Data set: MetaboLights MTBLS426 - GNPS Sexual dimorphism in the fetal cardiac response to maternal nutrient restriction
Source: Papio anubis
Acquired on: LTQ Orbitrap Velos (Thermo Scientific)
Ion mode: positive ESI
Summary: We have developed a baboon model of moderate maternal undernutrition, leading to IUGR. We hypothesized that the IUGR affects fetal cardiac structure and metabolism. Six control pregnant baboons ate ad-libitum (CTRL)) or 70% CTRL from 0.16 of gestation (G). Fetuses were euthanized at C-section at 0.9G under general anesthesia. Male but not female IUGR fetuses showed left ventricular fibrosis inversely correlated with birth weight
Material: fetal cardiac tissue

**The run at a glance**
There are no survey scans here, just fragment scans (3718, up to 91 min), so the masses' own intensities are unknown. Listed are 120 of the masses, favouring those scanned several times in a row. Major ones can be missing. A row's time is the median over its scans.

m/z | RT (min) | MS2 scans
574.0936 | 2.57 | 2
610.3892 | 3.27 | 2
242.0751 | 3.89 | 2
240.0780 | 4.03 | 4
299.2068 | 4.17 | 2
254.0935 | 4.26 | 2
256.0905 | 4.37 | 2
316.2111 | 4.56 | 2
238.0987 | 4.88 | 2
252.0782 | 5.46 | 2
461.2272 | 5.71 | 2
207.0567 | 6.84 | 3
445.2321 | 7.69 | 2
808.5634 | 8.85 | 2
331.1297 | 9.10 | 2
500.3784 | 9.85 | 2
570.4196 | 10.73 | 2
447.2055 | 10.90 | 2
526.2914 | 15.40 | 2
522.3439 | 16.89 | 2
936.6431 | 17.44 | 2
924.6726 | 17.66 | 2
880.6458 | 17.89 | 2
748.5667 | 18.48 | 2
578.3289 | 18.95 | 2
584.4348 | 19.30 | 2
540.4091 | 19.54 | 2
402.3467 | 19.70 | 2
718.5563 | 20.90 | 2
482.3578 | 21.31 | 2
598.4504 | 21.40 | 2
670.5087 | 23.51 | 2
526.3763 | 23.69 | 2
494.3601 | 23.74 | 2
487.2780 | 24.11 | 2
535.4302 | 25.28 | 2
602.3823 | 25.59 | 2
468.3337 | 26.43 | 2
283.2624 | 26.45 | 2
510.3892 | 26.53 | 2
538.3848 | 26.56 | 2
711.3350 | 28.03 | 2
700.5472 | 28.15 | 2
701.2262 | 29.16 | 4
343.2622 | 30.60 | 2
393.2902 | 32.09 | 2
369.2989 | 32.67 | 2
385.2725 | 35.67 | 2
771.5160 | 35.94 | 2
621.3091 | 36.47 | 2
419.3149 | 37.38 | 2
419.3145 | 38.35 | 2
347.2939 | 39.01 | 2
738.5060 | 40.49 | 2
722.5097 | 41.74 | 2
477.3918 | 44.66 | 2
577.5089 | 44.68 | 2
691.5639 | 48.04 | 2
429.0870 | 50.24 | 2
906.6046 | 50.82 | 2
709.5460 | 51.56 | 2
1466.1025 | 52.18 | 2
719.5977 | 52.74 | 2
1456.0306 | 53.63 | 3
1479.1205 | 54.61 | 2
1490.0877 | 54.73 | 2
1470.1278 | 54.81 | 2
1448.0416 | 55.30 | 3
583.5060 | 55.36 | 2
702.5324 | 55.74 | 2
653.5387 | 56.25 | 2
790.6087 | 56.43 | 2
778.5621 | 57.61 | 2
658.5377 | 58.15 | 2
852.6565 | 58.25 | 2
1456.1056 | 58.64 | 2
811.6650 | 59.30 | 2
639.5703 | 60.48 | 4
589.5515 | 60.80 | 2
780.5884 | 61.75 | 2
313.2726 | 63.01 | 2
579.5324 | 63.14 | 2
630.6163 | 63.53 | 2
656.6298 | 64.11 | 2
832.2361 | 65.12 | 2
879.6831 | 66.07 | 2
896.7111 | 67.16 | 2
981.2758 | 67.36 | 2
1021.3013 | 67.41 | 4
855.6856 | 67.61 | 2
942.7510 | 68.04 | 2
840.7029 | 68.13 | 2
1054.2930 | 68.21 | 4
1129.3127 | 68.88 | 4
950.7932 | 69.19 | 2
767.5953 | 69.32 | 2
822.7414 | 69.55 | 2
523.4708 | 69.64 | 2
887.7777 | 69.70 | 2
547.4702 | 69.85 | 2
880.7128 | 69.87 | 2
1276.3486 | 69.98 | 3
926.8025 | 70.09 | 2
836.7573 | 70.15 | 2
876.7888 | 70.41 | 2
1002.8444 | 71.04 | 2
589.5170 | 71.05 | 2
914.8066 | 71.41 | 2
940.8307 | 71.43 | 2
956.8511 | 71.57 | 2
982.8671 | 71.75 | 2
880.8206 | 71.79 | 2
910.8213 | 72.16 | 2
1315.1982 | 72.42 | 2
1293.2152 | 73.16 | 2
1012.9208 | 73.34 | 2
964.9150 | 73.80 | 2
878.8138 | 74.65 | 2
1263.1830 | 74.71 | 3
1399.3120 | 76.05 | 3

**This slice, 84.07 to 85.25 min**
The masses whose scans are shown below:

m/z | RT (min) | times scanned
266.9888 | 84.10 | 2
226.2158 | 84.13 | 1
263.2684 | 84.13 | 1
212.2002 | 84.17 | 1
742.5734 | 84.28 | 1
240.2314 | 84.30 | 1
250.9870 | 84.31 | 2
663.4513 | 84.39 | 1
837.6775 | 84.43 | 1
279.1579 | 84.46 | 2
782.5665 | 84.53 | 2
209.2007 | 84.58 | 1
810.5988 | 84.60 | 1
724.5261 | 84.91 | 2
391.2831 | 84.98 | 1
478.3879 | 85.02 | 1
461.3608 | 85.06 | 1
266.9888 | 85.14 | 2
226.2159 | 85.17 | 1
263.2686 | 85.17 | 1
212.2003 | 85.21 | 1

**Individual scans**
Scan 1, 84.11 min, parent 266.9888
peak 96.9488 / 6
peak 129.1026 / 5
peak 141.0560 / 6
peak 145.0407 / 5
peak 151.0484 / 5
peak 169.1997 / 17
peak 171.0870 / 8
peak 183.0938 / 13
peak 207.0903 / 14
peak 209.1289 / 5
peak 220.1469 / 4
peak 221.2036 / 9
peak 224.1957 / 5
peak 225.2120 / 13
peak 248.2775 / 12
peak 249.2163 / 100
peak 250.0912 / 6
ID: Reads as inorganic or metal-containing ion. This scan alone may not settle the call.

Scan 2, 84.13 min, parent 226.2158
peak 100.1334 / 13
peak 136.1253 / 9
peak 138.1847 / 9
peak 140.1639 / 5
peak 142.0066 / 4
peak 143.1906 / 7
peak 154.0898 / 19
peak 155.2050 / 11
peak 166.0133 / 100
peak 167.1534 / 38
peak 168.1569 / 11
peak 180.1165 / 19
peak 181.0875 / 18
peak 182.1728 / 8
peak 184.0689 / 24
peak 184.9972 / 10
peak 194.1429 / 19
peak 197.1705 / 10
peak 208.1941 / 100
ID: Ion formula probably C14H28NO+. This scan alone may not settle the call. Some main peaks are unassigned, so the spectrum may be mixed.

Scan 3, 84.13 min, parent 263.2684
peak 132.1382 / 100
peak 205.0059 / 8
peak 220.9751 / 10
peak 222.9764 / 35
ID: Ion formula probably C14H35N2O2+.
Fragment ions: 132.1382 C7H18NO+

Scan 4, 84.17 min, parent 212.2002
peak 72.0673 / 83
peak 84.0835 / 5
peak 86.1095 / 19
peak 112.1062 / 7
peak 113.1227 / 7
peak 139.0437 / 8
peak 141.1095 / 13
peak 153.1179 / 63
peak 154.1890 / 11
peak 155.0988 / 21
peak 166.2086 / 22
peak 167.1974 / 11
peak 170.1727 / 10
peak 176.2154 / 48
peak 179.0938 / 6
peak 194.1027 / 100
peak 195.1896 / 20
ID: Ion formula probably C13H26NO+. Some main peaks are unassigned, so the spectrum may be mixed.

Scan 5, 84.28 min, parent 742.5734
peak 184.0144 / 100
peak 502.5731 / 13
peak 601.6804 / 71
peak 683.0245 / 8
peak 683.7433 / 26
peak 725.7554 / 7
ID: Ion formula probably C42H81NO7P+.

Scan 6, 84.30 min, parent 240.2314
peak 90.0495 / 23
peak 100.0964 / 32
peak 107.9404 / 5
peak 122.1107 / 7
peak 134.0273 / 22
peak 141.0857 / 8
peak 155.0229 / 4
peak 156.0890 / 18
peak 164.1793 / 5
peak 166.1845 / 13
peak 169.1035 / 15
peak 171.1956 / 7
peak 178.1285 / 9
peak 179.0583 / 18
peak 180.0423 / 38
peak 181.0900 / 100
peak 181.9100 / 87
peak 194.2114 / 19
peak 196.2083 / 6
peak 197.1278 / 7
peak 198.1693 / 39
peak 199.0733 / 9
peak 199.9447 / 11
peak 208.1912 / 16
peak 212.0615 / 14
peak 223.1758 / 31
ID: Ion formula probably C15H30NO+. Some main peaks are unassigned, so the spectrum may be mixed.

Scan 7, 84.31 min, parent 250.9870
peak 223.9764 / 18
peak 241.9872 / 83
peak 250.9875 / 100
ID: Reads as inorganic or metal-containing ion. This scan alone may not settle the call.

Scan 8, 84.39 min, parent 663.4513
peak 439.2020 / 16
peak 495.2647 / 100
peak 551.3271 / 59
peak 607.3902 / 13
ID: Likely Tris(2,4-di-tert-butylphenyl)phosphate, CC(C)(C)c1ccc(OP(=O)(Oc2ccc(C(C)(C)C)cc2C(C)(C)C)Oc2ccc(C(C)(C)C)cc2C(C)(C)C)c(C(C)(C)C)c1 (C42H63O4P, [M+H]+). Likely class: Organic phosphoric acids and derivatives.
Chance of each structure for C42H63O4P [M+H]+: Tris(2,4-di-tert-butylphenyl)phosphate, CC(C)(C)c1ccc(OP(=O)(Oc2ccc(C(C)(C)C)cc2C(C)(C)C)Oc2ccc(C(C)(C)C)cc2C(C)(C)C)c(C(C)(C)C)c1 0.80; tris(3,5-ditert-butylphenyl) phosphate, CC(C)(C)c1cc(OP(=O)(Oc2cc(C(C)(C)C)cc(C(C)(C)C)c2)Oc2cc(C(C)(C)C)cc(C(C)(C)C)c2)cc(C(C)(C)C)c1 0.04; not listed 0.16
Fragment ions: 607.3902 C38H56O4P+ (C4H8 lost); 551.3271 C34H48O4P+; 495.2647 C30H40O4P+; 439.2020 C26H32O4P+

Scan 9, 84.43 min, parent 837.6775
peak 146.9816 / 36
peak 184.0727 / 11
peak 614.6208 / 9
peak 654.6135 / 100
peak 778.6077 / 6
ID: Probably SM 42:1;O2, C47H95N2O6P, as [M+Na]+.
Fragment ions: 778.6077 C44H86NNaO6P+ (C3H9N lost); 654.6135 C42H81NNaO2+; 146.9816 C2H5NaO4P+

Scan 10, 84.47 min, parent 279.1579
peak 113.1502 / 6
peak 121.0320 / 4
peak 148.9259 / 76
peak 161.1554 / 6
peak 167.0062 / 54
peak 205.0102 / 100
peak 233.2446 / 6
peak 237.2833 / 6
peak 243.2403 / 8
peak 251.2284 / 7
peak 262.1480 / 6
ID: Composition C16H23O4+; not identified further. This scan alone may not settle the call. Some main peaks are unassigned, so the spectrum may be mixed.

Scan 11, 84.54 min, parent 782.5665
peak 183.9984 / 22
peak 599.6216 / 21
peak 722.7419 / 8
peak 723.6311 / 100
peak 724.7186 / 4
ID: Composition C42H82NNaO8P+; not identified further. This scan alone may not settle the call. Some main peaks are unassigned, so the spectrum may be mixed.

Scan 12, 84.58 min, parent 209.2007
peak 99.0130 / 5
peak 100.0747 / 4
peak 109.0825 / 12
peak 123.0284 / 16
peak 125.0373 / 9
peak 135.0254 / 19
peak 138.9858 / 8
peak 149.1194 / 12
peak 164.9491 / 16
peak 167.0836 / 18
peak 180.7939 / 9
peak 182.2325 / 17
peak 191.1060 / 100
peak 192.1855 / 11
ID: Composition C13H25N2+; not identified further. This scan alone may not settle the call. Some main peaks are unassigned, so the spectrum may be mixed.

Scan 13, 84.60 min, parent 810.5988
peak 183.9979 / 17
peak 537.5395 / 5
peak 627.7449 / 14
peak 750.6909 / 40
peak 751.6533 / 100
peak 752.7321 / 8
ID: Ion formula probably C46H85NO8P+. Some main peaks are unassigned, so the spectrum may be mixed.

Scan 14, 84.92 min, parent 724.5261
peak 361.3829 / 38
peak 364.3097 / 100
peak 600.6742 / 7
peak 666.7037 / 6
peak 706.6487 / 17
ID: Composition C41H75NO7P+; not identified further. Likely class: Glycerophospholipids. This scan alone may not settle the call.
Fragment ions: 361.3829 C26H49+

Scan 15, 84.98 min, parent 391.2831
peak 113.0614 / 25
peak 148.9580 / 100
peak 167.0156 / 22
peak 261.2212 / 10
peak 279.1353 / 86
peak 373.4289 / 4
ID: Ion formula probably C24H39O4+. Some main peaks are unassigned, so the spectrum may be mixed.

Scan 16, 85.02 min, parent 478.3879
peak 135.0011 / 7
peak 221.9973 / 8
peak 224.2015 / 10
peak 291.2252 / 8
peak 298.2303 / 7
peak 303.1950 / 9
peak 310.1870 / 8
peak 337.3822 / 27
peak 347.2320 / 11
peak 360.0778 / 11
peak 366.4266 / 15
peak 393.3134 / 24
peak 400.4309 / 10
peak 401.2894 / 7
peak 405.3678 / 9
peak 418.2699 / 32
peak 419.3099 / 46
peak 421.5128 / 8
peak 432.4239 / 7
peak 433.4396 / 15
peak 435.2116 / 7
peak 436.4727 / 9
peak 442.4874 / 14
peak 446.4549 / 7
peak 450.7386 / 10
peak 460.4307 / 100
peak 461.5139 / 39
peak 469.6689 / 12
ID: Ion formula probably C29H52NO4+. Some main peaks are unassigned, so the spectrum may be mixed.

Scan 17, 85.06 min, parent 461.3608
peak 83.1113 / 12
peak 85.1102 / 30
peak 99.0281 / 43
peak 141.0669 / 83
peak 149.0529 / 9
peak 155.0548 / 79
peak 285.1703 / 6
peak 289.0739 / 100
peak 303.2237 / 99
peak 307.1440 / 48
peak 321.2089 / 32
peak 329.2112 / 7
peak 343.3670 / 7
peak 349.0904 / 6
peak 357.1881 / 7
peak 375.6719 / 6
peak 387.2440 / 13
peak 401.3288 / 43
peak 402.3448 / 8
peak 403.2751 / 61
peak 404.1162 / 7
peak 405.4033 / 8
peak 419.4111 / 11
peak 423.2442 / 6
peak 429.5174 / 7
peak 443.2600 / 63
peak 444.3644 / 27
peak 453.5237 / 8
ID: Ion formula probably C29H49O4+. This scan alone may not settle the call. Some main peaks are unassigned, so the spectrum may be mixed.

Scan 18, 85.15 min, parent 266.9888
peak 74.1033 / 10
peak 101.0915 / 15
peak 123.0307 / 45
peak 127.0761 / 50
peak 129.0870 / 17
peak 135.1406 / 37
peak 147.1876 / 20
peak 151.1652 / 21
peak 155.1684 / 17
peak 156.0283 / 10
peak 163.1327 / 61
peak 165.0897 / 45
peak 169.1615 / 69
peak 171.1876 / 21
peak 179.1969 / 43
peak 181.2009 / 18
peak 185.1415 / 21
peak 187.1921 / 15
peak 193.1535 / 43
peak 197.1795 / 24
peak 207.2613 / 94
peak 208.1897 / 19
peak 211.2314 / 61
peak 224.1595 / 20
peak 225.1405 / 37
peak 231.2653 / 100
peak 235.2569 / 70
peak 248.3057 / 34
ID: Reads as inorganic or metal-containing ion. This scan alone may not settle the call.

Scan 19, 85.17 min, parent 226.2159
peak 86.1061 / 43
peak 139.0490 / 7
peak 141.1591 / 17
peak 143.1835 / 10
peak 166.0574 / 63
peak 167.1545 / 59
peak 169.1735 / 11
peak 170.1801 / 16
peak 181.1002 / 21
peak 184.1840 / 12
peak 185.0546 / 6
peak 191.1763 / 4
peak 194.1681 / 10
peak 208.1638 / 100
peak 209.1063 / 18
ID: Ion formula probably C14H28NO+. This ion alone may not settle the call. Some main peaks are unassigned, so the spectrum may be mixed.

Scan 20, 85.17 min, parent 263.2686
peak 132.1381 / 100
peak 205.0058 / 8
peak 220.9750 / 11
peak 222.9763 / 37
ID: Ion formula probably C14H35N2O2+.
Fragment ions: 132.1381 C7H18NO+

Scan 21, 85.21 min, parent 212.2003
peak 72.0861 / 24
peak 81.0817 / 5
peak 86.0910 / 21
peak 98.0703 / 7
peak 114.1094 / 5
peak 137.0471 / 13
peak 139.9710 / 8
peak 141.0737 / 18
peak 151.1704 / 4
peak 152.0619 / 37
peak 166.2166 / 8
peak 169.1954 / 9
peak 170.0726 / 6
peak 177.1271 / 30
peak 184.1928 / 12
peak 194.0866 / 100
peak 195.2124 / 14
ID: Ion formula probably C13H26NO+. This scan alone may not settle the call. Some main peaks are unassigned, so the spectrum may be mixed.

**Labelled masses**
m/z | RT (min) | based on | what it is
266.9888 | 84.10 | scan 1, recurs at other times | probably an inorganic or metal-containing ion (perhaps background, or a peak's tail)
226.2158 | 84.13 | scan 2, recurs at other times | tentatively C14H28NO+ (the spectrum may be mixed) (perhaps background, or a peak's tail)
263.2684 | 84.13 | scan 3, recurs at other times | tentatively C14H35N2O2+ (perhaps background, or a peak's tail)
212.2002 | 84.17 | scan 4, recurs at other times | tentatively C13H26NO+ (the spectrum may be mixed) (perhaps background, or a peak's tail)
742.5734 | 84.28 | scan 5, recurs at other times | tentatively C42H81NO7P+ (perhaps background, or a peak's tail)
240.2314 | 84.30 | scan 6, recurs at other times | tentatively C15H30NO+ (the spectrum may be mixed) (perhaps background, or a peak's tail)
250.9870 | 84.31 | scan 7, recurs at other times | probably an inorganic or metal-containing ion (perhaps background, or a peak's tail)
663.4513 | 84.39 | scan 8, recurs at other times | likely Tris(2,4-di-tert-butylphenyl)phosphate, C42H63O4P [M+H]+, usually a lab contaminant (perhaps background, or a peak's tail)
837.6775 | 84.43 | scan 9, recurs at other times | likely SM 42:1;O2, C47H95N2O6P [M+Na]+ (perhaps background, or a peak's tail)
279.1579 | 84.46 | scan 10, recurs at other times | probably C16H23O4+ (the spectrum may be mixed) (perhaps background, or a peak's tail)
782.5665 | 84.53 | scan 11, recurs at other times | probably C42H82NNaO8P+ (the spectrum may be mixed) (perhaps background, or a peak's tail)
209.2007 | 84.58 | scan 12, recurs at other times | probably C13H25N2+ (the spectrum may be mixed) (perhaps background, or a peak's tail)
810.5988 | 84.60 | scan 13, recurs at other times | tentatively C46H85NO8P+ (the spectrum may be mixed) (perhaps background, or a peak's tail)
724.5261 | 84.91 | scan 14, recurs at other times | probably C41H75NO7P+ (perhaps background, or a peak's tail)
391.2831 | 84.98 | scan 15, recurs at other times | tentatively C24H39O4+ (the spectrum may be mixed) (perhaps background, or a peak's tail)
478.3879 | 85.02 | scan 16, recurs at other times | tentatively C29H52NO4+ (the spectrum may be mixed) (perhaps background, or a peak's tail)
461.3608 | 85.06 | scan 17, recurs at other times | tentatively C29H49O4+ (the spectrum may be mixed) (perhaps background, or a peak's tail)
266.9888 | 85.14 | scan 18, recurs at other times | probably an inorganic or metal-containing ion (perhaps background, or a peak's tail)
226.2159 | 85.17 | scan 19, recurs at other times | tentatively C14H28NO+ (the spectrum may be mixed) (perhaps background, or a peak's tail)
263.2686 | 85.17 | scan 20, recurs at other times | tentatively C14H35N2O2+ (perhaps background, or a peak's tail)
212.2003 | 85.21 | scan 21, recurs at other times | tentatively C13H26NO+ (the spectrum may be mixed) (perhaps background, or a peak's tail)